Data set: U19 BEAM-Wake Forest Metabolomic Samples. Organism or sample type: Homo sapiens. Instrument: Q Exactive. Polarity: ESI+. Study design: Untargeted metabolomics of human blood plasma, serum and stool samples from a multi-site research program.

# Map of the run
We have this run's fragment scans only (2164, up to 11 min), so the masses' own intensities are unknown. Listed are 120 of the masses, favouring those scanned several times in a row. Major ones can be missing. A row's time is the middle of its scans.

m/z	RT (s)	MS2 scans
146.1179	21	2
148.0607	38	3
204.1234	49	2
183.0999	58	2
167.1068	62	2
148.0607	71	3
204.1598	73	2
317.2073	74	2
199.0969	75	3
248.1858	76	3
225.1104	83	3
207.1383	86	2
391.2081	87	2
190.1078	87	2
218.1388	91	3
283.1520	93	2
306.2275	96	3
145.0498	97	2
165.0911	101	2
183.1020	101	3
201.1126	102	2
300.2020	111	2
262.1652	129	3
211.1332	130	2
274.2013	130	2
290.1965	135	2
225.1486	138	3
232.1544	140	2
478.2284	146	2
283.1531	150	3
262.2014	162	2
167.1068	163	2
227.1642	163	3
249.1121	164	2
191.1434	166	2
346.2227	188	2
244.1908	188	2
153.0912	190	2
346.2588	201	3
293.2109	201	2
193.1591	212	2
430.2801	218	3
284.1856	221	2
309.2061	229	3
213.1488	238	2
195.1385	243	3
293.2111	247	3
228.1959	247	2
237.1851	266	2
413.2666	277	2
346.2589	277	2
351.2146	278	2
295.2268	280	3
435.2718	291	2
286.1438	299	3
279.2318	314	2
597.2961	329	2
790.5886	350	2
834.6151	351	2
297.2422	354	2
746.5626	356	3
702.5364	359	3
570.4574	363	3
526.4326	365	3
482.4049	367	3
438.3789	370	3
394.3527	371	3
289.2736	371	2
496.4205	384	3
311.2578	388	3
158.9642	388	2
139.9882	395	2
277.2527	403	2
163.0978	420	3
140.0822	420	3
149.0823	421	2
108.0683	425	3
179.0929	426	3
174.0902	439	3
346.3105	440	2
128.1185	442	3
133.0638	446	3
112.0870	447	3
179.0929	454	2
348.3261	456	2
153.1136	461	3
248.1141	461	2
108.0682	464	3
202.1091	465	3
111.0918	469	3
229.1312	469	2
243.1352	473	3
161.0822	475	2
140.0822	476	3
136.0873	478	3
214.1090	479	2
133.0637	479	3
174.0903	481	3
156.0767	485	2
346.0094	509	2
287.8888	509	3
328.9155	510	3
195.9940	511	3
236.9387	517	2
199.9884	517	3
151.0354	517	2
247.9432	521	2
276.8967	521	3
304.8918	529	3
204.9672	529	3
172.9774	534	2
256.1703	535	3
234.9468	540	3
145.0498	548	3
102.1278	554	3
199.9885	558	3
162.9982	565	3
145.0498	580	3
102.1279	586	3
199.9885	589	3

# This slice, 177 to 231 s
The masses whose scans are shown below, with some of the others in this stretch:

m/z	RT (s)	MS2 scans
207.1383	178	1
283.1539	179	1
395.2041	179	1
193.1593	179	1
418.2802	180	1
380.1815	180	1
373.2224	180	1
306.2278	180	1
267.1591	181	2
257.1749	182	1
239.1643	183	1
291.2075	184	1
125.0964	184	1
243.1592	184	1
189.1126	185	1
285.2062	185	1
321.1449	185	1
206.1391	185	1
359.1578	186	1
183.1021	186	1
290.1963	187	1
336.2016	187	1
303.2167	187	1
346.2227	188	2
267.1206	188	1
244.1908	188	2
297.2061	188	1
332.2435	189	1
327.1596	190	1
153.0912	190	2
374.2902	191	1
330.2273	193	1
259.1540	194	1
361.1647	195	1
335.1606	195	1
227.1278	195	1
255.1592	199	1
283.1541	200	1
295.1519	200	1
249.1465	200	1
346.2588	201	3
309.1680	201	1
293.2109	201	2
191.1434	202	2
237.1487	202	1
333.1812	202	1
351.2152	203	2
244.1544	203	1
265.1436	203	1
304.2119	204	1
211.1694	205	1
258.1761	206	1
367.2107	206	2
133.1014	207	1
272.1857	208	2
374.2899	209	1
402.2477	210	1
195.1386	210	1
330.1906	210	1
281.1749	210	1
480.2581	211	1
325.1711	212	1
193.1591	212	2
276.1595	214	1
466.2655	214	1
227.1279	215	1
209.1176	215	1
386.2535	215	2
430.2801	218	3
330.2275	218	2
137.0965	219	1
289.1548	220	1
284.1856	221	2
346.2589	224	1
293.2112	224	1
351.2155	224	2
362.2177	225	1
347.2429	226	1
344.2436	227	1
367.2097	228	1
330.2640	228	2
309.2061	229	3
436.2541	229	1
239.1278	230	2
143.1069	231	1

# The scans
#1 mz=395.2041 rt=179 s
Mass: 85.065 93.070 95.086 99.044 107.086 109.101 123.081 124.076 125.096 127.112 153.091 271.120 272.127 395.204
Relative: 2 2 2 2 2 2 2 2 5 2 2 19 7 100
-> The ion is C19H32NaO7+. This ion alone may not settle the call.

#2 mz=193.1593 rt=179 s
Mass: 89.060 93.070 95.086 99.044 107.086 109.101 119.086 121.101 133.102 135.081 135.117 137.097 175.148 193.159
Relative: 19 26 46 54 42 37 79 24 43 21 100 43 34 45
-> Ion C13H21O+, likely [M+H]+ of C13H20O; structure open. Confidence 0.76.
Fragment ions:
- 193.159 precursor
- 175.148 C13H19+
- 137.097 C9H13O+
- 135.117 C10H15+
- 135.081 C9H11O+
- 133.102 C10H13+
- 121.101 C9H13+
- 119.086 C9H11+
- 109.101 C8H13+
- 107.086 C8H11+
- 95.086 C7H11+
- 93.070 C7H9+
Possible structures for C13H20O [M+H]+ (probability):
- Ionone, CC(=O)C=CC1C(C)=CCCC1(C)C 23%
- none of these 77%

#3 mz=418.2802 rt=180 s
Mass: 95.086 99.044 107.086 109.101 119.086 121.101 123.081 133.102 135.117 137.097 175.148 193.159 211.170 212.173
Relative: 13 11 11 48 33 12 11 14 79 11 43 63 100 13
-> Ion C21H40NO7+, likely [M+NH4]+ of C21H36O7; structure open. Confidence 0.88.
Fragment ions:
- 211.170 C13H23O2+
- 193.159 C13H21O+
- 175.148 C13H19+
- 137.097 C9H13O+
- 135.117 C10H15+
- 133.102 C10H13+
- 123.081 C8H11O+
- 121.101 C9H13+
- 119.086 C9H11+
- 109.101 C8H13+
- 107.086 C8H11+
- 99.044 C5H7O2+
- 95.086 C7H11+

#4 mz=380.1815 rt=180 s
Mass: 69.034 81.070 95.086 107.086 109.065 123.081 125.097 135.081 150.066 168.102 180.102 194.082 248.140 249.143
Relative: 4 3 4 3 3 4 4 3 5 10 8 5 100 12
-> Tentatively CCCCCC(=O)Cc1cnc2ccn(C3OC(CO)C(O)C3O)c(=O)n12 (C18H25N3O6, [M+H]+). Confidence 0.70.
Fragment ions:
- 248.140 C13H18N3O2+
- 194.082 C10H12NO3+
- 180.102 C10H14NO2+
- 168.102 C9H14NO2+
- 150.066 C7H8N3O+
- 125.097 C8H13O+
- 123.081 C8H11O+
Possible structures for C18H25N3O6 [M+H]+ (probability):
- CCCCCC(=O)Cc1cnc2ccn(C3OC(CO)C(O)C3O)c(=O)n12 70%
- none of these 30%

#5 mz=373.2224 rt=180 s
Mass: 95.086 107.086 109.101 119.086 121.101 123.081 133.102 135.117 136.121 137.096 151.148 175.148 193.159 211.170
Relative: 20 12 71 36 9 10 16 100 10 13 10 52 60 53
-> Ion C19H33O7+, likely [M+H]+ of C19H32O7; structure open. Confidence 0.98.
Fragment ions:
- 211.170 C13H23O2+
- 193.159 C13H21O+
- 175.148 C13H19+
- 151.148 C11H19+
- 137.096 C9H13O+
- 135.117 C10H15+
- 133.102 C10H13+
- 123.081 C8H11O+
- 121.101 C9H13+
- 119.086 C9H11+
- 109.101 C8H13+
- 107.086 C8H11+
- 95.086 C7H11+
Possible structures for C19H32O7 [M+H]+ (probability):
- CC1=CC(=O)CC(C)(C)C1CCC(C)OC1OC(CO)C(O)C(O)C1O 12%
- none of these 88%

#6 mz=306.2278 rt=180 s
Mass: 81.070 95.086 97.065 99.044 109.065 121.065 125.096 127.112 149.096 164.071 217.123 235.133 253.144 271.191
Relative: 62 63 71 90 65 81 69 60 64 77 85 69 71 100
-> Ion formula probably C15H32NO5+. This ion alone may not settle the call. Confidence 0.78.
Fragment ions:
- 271.191 C15H27O4+
- 149.096 C10H13O+
- 127.112 C8H15O+
- 125.096 C8H13O+
- 121.065 C8H9O+
- 109.065 C7H9O+
- 99.044 C5H7O2+
- 97.065 C6H9O+
- 95.086 C7H11+
- 81.070 C6H9+

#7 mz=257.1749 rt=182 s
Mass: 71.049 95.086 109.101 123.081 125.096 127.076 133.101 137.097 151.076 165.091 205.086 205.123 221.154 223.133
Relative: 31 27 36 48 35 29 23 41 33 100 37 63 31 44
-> Ion C14H25O4+, likely [M+H]+ of C14H24O4; structure open. Confidence 0.91.
Fragment ions:
- 223.133 C13H19O3+
- 221.154 C14H21O2+
- 205.123 C13H17O2+
- 137.097 C9H13O+
- 133.101 C10H13+
- 127.076 C7H11O2+
- 125.096 C8H13O+
- 123.081 C8H11O+
- 109.101 C8H13+
- 95.086 C7H11+
- 71.049 C4H7O+

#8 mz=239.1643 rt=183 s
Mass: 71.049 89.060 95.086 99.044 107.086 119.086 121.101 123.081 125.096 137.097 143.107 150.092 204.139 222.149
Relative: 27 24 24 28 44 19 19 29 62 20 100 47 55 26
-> Appears at about the same time as scan 7, and together they fit one molecule, C14H24O4, as [M+H]+ there and [M+H-H2O]+ here. Without that clue: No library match. No confident formula. Low-mass fragments fit 143.107 C8H15O2+, 137.097 C9H13O+, 125.096 C8H13O+, 123.081 C8H11O+, 121.101 C9H13+, 119.086 C9H11+, 107.086 C8H11+, 99.044 C5H7O2+, 95.086 C7H11+, 89.060 C4H9O2+, 71.049 C4H7O+. Often a marker: 89.060 (polyethylene glycol unit); isomers are possible.

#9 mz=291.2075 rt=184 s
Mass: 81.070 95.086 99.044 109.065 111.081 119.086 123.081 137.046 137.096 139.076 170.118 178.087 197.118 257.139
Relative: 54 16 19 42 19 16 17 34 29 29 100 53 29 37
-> Ion formula probably C17H27N2O2+. This scan alone may not settle the call. Confidence 0.71.
Fragment ions:
- 178.087 C10H12NO2+
- 170.118 C9H16NO2+
- 139.076 C8H11O2+
- 137.096 C9H13O+
- 123.081 C8H11O+
- 119.086 C9H11+
- 111.081 C7H11O+
- 109.065 C7H9O+
- 99.044 C5H7O2+
- 95.086 C7H11+
- 81.070 C6H9+

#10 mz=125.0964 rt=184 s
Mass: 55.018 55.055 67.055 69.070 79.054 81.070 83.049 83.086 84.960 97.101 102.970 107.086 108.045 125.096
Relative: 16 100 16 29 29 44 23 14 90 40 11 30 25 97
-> Ion C8H13O+, likely [M+H]+ of C8H12O; structure open. Confidence 0.74.
Fragment ions:
- 125.096 precursor
- 107.086 C8H11+
- 97.101 C7H13+
- 83.086 C6H11+
- 83.049 C5H7O+
- 81.070 C6H9+
- 79.054 C6H7+
- 69.070 C5H9+
- 67.055 C5H7+
- 55.055 C4H7+
- 55.018 C3H3O+

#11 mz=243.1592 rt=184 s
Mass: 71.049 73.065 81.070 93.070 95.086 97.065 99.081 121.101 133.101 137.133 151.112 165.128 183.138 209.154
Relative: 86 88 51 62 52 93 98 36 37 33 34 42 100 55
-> Ion C13H23O4+, likely [M+H]+ of C13H22O4; structure open. Confidence 0.90.
Fragment ions:
- 183.138 C11H19O2+
- 165.128 C11H17O+
- 151.112 C10H15O+
- 137.133 C10H17+
- 133.101 C10H13+
- 121.101 C9H13+
- 99.081 C6H11O+
- 97.065 C6H9O+
- 95.086 C7H11+
- 93.070 C7H9+
- 81.070 C6H9+
- 73.065 C4H9O+
- 71.049 C4H7O+

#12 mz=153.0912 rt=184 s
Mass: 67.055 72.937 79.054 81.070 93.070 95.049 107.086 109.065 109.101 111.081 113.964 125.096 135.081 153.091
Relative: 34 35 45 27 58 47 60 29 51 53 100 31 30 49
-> The ion is C9H13O2+. Confidence 0.99.
Fragment ions:
- 153.091 precursor
- 135.081 C9H11O+
- 125.096 C8H13O+
- 111.081 C7H11O+
- 109.101 C8H13+
- 109.065 C7H9O+
- 107.086 C8H11+
- 95.049 C6H7O+
- 93.070 C7H9+
- 81.070 C6H9+
- 79.054 C6H7+
- 67.055 C5H7+

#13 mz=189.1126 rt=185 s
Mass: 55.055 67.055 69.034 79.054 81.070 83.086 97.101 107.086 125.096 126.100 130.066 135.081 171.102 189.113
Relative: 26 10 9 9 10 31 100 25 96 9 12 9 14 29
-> [M+H]+ of Azelaic acid (C9H16O4); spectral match. O=C(O)CCCCCCCC(=O)O. Belongs to Lipids and lipid-like molecules > Fatty Acyls.
Fragment ions:
- 189.113 precursor
- 171.102 C9H15O3+
- 135.081 C9H11O+
- 125.096 C8H13O+
- 107.086 C8H11+
- 97.101 C7H13+
- 83.086 C6H11+
- 81.070 C6H9+
- 79.054 C6H7+
- 69.034 C4H5O+
- 67.055 C5H7+
- 55.055 C4H7+

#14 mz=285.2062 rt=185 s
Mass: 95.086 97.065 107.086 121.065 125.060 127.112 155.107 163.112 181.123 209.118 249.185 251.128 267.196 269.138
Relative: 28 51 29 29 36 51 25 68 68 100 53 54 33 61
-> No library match. No confident formula. Precursor loses H2O to 267.196, 2 H2O to 249.185. Low-mass fragments fit 155.107 C9H15O2+, 127.112 C8H15O+, 125.060 C7H9O2+, 107.086 C8H11+, 97.065 C6H9O+, 95.086 C7H11+.

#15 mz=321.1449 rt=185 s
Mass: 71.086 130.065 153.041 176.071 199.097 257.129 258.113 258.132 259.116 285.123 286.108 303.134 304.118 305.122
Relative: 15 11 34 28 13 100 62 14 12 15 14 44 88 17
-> The ion is C16H21N2O5+. Confidence 1.00.
Fragment ions:
- 304.118 C16H18NO5+
- 303.134 C16H19N2O4+
- 286.108 C16H16NO4+
- 285.123 C16H17N2O3+
- 258.113 C15H16NO3+
- 257.129 C15H17N2O2+
- 199.097 C10H15O4+
- 176.071 C10H10NO2+
- 130.065 C9H8N+
- 71.086 C5H11+

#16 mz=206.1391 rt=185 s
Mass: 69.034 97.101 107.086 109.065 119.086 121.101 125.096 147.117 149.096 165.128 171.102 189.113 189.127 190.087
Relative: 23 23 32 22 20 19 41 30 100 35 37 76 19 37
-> Comes out with scan 13, and together they fit one molecule, C9H16O4, as [M+H]+ there and [M+NH4]+ here. That would make the ion C9H20NO4+.

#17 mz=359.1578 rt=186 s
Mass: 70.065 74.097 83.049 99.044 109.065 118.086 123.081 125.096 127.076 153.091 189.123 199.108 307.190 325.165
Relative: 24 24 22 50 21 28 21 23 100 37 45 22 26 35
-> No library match. Candidate ion formulas, none certain: C12H28N2O8P+, score 0.14. Low-mass fragments fit 153.091 C9H13O2+, 127.076 C7H11O2+, 125.096 C8H13O+, 123.081 C8H11O+, 118.086 C5H12NO2+, 109.065 C7H9O+, 99.044 C5H7O2+, 83.049 C5H7O+, 74.097 C4H12N+, 70.065 C4H8N+. Often a marker: 70.065 (proline immonium); isomers are possible.

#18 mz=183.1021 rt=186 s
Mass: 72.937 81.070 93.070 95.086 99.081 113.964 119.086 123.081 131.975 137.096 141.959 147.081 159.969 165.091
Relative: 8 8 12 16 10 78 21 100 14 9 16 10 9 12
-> Ion C10H15O3+, likely [M+H]+ of C10H14O3; structure open. Confidence 0.78.
Fragment ions:
- 165.091 C10H13O2+
- 147.081 C10H11O+
- 137.096 C9H13O+
- 123.081 C8H11O+
- 119.086 C9H11+
- 99.081 C6H11O+
- 95.086 C7H11+
- 93.070 C7H9+
- 81.070 C6H9+

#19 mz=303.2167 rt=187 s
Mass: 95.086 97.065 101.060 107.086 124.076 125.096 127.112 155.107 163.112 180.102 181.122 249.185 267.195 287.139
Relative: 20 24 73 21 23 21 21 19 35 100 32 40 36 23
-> Ion formula probably C16H31O5+. Confidence 0.60.
Fragment ions:
- 267.195 C16H27O3+
- 249.185 C16H25O2+
- 163.112 C11H15O+
- 155.107 C9H15O2+
- 127.112 C8H15O+
- 125.096 C8H13O+
- 107.086 C8H11+
- 101.060 C5H9O2+
- 97.065 C6H9O+
- 95.086 C7H11+

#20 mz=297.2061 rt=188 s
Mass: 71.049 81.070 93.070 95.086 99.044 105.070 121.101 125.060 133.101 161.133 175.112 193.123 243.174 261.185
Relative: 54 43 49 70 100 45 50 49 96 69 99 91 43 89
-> The ion is C17H29O4+. Confidence 0.94.
Fragment ions:
- 261.185 C17H25O2+
- 243.174 C17H23O+
- 193.123 C12H17O2+
- 161.133 C12H17+
- 133.101 C10H13+
- 125.060 C7H9O2+
- 121.101 C9H13+
- 105.070 C8H9+
- 99.044 C5H7O2+
- 95.086 C7H11+
- 93.070 C7H9+
- 81.070 C6H9+
- 71.049 C4H7O+

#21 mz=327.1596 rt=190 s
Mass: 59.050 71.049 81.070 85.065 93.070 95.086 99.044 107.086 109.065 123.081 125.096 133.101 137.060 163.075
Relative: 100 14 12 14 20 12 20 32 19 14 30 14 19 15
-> Ion formula probably C20H23O4+. Confidence 0.81.
Fragment ions:
- 163.075 C10H11O2+
- 137.060 C8H9O2+
- 133.101 C10H13+
- 125.096 C8H13O+
- 123.081 C8H11O+
- 109.065 C7H9O+
- 107.086 C8H11+
- 99.044 C5H7O2+
- 95.086 C7H11+
- 93.070 C7H9+
- 85.065 C5H9O+
- 81.070 C6H9+
- 71.049 C4H7O+
- 59.050 C3H7O+

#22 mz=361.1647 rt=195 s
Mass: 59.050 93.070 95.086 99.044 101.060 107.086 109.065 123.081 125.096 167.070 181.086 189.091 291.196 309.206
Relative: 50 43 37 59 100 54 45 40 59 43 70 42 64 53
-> The ion is C20H25O6+. Confidence 0.99.
Fragment ions:
- 189.091 C12H13O2+
- 181.086 C10H13O3+
- 167.070 C9H11O3+
- 125.096 C8H13O+
- 123.081 C8H11O+
- 109.065 C7H9O+
- 107.086 C8H11+
- 101.060 C5H9O2+
- 99.044 C5H7O2+
- 95.086 C7H11+
- 93.070 C7H9+
- 59.050 C3H7O+

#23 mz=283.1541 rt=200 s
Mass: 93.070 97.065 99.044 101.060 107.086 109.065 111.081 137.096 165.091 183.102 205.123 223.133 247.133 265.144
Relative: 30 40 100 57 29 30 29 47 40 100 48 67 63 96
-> The ion is C15H23O5+. Confidence 1.00.
Fragment ions:
- 265.144 C15H21O4+
- 247.133 C15H19O3+
- 223.133 C13H19O3+
- 205.123 C13H17O2+
- 183.102 C10H15O3+
- 165.091 C10H13O2+
- 137.096 C9H13O+
- 111.081 C7H11O+
- 109.065 C7H9O+
- 107.086 C8H11+
- 101.060 C5H9O2+
- 99.044 C5H7O2+
- 97.065 C6H9O+
- 93.070 C7H9+

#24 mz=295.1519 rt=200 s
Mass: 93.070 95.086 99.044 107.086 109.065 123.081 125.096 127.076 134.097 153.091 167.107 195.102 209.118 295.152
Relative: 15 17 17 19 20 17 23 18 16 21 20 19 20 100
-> The ion is C14H24NaO5+. This ion alone may not settle the call. Confidence 0.97.
Fragment ions:
- 295.152 precursor
- 209.118 C12H17O3+
- 195.102 C11H15O3+
- 167.107 C10H15O2+
- 153.091 C9H13O2+
- 127.076 C7H11O2+
- 125.096 C8H13O+
- 123.081 C8H11O+
- 109.065 C7H9O+
- 107.086 C8H11+
- 99.044 C5H7O2+
- 95.086 C7H11+
- 93.070 C7H9+

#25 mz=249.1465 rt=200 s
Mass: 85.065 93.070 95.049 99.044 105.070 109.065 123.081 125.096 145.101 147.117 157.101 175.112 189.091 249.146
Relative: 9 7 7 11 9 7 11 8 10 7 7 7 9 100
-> Ion C13H22NaO3+, likely [M+Na]+ of C13H22O3; structure open. This ion alone may not settle the call. Confidence 0.91.
Fragment ions:
- 249.146 precursor
- 175.112 C12H15O+
- 157.101 C12H13+
- 147.117 C11H15+
- 145.101 C11H13+
- 125.096 C8H13O+
- 123.081 C8H11O+
- 109.065 C7H9O+
- 105.070 C8H9+
- 99.044 C5H7O2+
- 95.049 C6H7O+
- 93.070 C7H9+
- 85.065 C5H9O+

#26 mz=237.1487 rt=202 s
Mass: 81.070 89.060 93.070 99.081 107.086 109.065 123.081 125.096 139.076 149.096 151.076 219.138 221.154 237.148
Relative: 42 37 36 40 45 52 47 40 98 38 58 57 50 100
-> Precursor ion composition C14H21O3+; no structure assigned.
Fragment ions:
- 237.148 precursor
- 219.138 C14H19O2+
- 151.076 C9H11O2+
- 149.096 C10H13O+
- 139.076 C8H11O2+
- 125.096 C8H13O+
- 123.081 C8H11O+
- 109.065 C7H9O+
- 107.086 C8H11+
- 99.081 C6H11O+
- 93.070 C7H9+
- 81.070 C6H9+

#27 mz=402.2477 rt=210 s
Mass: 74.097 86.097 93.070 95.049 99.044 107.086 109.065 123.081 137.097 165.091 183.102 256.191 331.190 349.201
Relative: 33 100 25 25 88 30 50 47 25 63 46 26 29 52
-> The ion is C20H36NO7+. Confidence 0.91.
Fragment ions:
- 349.201 C20H29O5+
- 331.190 C20H27O4+
- 256.191 C14H26NO3+
- 183.102 C10H15O3+
- 165.091 C10H13O2+
- 137.097 C9H13O+
- 123.081 C8H11O+
- 109.065 C7H9O+
- 107.086 C8H11+
- 99.044 C5H7O2+
- 95.049 C6H7O+
- 93.070 C7H9+

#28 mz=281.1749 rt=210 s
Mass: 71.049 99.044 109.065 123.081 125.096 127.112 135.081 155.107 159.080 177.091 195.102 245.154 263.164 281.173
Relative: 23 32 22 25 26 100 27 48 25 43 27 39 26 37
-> The ion is C16H25O4+. Confidence 0.99.
Fragment ions:
- 281.173 precursor
- 263.164 C16H23O3+
- 245.154 C16H21O2+
- 195.102 C11H15O3+
- 177.091 C11H13O2+
- 155.107 C9H15O2+
- 135.081 C9H11O+
- 127.112 C8H15O+
- 125.096 C8H13O+
- 123.081 C8H11O+
- 109.065 C7H9O+
- 99.044 C5H7O2+
- 71.049 C4H7O+

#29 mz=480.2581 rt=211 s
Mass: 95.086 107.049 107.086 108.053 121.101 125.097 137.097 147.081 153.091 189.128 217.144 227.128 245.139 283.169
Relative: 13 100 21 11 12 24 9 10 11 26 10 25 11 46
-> Likely OCC1OC(OC(CCCCc2ccc(O)cc2)CCc2ccc(O)cc2)C(O)C(O)C1O or a close isomer (C25H34O8, [M+NH4]+). Confidence 0.72. Class: Diarylheptanoids.
Fragment ions:
- 283.169 C19H23O2+
- 245.139 C12H21O5+
- 227.128 C12H19O4+
- 217.144 C11H21O4+
- 189.128 C13H17O+
- 153.091 C9H13O2+
- 147.081 C10H11O+
- 137.097 C9H13O+
- 125.097 C8H13O+
- 121.101 C9H13+
- 107.086 C8H11+
- 107.049 C7H7O+
- 95.086 C7H11+

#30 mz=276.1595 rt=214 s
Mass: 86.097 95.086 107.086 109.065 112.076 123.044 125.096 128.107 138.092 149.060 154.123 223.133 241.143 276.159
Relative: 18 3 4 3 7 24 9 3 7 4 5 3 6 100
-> Ion C16H22NO3+, likely [M+H]+ of C16H21NO3; structure open. This scan alone may not settle the call. Confidence 0.88.
Fragment ions:
- 276.159 precursor
- 223.133 C13H19O3+
- 154.123 C9H16NO+
- 149.060 C9H9O2+
- 138.092 C8H12NO+
- 128.107 C7H14NO+
- 125.096 C8H13O+
- 123.044 C7H7O2+
- 112.076 C6H10NO+
- 109.065 C7H9O+
- 107.086 C8H11+
- 95.086 C7H11+
- 86.097 C5H12N+
Possible structures for C16H21NO3 [M+H]+ (probability):
- O=C(C=CCCc1ccc(O)c(O)c1)N1CCCCC1 (in silico) 13%
- none of these 87%

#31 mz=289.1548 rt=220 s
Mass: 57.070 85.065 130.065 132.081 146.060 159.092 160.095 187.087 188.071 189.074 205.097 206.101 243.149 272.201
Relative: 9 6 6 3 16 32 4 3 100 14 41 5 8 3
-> Trp-C5:0, C16H20N2O3, [M+H]+, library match (level 2). SMILES CCCCC(=O)NC(Cc1c[nH]c2ccccc12)C(=O)O.
Fragment ions:
- 243.149 C15H19N2O+
- 205.097 C11H13N2O2+ from *NC(Cc1c[nH]c2ccccc12)C(=O)O
- 188.071 C11H10NO2+ from *C(Cc1c[nH]c2ccccc12)C(=O)O
- 187.087 C11H11N2O+
- 159.092 C10H11N2+ tryptophan immonium
- 146.060 C9H8NO+
- 132.081 C9H10N+ from *Cc1c[nH]c2ccccc12
- 130.065 C9H8N+ indolylmethyl (quinolinium)
- 85.065 C5H9O+ from *C(=O)CCCC
- 57.070 C4H9+ from *CCCC

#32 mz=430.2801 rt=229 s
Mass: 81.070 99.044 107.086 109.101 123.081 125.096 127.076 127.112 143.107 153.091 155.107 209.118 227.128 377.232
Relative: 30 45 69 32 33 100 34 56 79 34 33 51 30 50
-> Ion C22H40NO7+, likely [M+NH4]+ of C22H36O7; structure open. Confidence 0.97.
Fragment ions:
- 377.232 C22H33O5+
- 227.128 C12H19O4+
- 209.118 C12H17O3+
- 155.107 C9H15O2+
- 153.091 C9H13O2+
- 143.107 C8H15O2+
- 127.112 C8H15O+
- 127.076 C7H11O2+
- 125.096 C8H13O+
- 123.081 C8H11O+
- 109.101 C8H13+
- 107.086 C8H11+
- 99.044 C5H7O2+
- 81.070 C6H9+

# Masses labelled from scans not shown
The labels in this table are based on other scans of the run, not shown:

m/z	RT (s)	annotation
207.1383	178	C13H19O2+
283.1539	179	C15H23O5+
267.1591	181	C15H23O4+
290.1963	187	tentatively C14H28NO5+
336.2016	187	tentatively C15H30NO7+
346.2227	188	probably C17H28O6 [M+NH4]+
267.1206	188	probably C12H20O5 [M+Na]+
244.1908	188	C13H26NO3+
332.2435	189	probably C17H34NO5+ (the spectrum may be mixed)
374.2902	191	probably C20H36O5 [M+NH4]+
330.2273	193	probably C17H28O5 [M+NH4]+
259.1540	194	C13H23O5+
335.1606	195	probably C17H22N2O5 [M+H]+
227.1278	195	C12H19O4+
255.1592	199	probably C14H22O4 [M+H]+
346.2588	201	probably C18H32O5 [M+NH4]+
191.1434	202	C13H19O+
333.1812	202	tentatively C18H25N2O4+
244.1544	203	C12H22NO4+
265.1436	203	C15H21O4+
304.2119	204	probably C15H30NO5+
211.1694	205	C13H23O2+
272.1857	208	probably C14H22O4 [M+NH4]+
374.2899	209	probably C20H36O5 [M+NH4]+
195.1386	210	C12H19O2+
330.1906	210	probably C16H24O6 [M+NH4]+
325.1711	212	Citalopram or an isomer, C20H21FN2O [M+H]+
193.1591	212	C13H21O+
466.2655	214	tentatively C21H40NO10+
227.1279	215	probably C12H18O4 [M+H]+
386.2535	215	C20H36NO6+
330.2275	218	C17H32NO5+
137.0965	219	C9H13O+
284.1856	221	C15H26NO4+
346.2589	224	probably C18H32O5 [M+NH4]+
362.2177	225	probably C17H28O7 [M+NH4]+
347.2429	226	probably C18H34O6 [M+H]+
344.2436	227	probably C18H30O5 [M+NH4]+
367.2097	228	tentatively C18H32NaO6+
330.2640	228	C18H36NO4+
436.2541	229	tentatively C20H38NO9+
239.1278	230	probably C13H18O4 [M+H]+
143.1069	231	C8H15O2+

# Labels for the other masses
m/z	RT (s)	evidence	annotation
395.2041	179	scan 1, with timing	probably [M+Na]+ of the molecule that gives 373.2224 (C19H32O7)
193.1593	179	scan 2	probably C13H20O [M+H]+
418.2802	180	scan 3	probably C21H36O7 [M+NH4]+
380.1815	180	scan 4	tentatively CCCCCC(=O)Cc1cnc2ccn(C3OC(CO)C(O)C3O)c(=O)n12, C18H25N3O6 [M+H]+
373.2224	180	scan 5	probably C19H32O7 [M+H]+
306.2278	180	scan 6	tentatively C15H32NO5+
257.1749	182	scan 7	probably C14H24O4 [M+H]+
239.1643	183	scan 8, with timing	probably [M+H-H2O]+ of the molecule that gives 257.1749 (C14H24O4)
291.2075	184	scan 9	tentatively C17H27N2O2+
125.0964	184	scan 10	probably C8H12O [M+H]+
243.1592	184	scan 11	probably C13H22O4 [M+H]+
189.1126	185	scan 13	putatively Azelaic acid, C9H16O4 [M+H]+
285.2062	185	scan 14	unlabelled
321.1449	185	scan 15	C16H21N2O5+
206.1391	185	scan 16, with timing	probably [M+NH4]+ of the molecule that gives 189.1126 (putatively Azelaic acid)
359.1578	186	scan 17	unlabelled
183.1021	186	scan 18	probably C10H14O3 [M+H]+
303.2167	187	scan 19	tentatively C16H31O5+
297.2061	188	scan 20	C17H29O4+
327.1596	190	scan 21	tentatively C20H23O4+
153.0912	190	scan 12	C9H13O2+
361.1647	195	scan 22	C20H25O6+
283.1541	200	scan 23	C15H23O5+
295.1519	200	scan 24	probably C14H24NaO5+
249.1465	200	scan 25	probably C13H22O3 [M+Na]+
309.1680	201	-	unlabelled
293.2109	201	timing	probably [M+H-2H2O]+ of the molecule that gives 346.2588 (C18H32O5)
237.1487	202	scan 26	C14H21O3+
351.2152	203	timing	probably [M+Na]+ of the molecule that gives 346.2588 (C18H32O5)
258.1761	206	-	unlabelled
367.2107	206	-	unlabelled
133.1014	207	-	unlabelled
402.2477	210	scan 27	C20H36NO7+
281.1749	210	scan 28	C16H25O4+
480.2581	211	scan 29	likely OCC1OC(OC(CCCCc2ccc(O)cc2)CCc2ccc(O)cc2)C(O)C(O)C1O or an isomer, C25H34O8 [M+NH4]+
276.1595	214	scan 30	probably C16H21NO3 [M+H]+
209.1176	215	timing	probably [M+H-H2O]+ of the molecule that gives 227.1279 (C12H18O4)
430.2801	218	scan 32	probably C22H36O7 [M+NH4]+
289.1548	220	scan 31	putatively Trp-C5:0, C16H20N2O3 [M+H]+
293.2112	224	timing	probably [M+H-2H2O]+ of the molecule that gives 346.2589 (C18H32O5)
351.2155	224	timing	probably [M+Na]+ of the molecule that gives 346.2589 (C18H32O5)
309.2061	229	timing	probably [M+H-H2O]+ of the molecule that gives 344.2436 (C18H30O5)

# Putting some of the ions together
- At 180 s, 2 masses probably come from one molecule, C19H32O7: 373.2224 [M+H]+ and 395.2041 [M+Na]+.
- At 182 s, 2 masses probably come from one molecule, C14H24O4: 257.1749 [M+H]+ and 239.1643 [M+H-H2O]+.
- At 185 s, 2 masses probably come from one molecule, putatively Azelaic acid (C9H16O4): 189.1126 [M+H]+ and 206.1391 [M+NH4]+.
- At 201 s, 3 masses probably come from one molecule, C18H32O5: 346.2588 [M+NH4]+, 351.2152 [M+Na]+ and 293.2109 [M+H-2H2O]+.
- At 215 s, 2 masses probably come from one molecule, C12H18O4: 227.1279 [M+H]+ and 209.1176 [M+H-H2O]+.
- At 224 s, 3 masses probably come from one molecule, C18H32O5: 346.2589 [M+NH4]+, 351.2155 [M+Na]+ and 293.2112 [M+H-2H2O]+.
- At 227 s, 2 masses probably come from one molecule, C18H30O5: 344.2436 [M+NH4]+ and 309.2061 [M+H-H2O]+.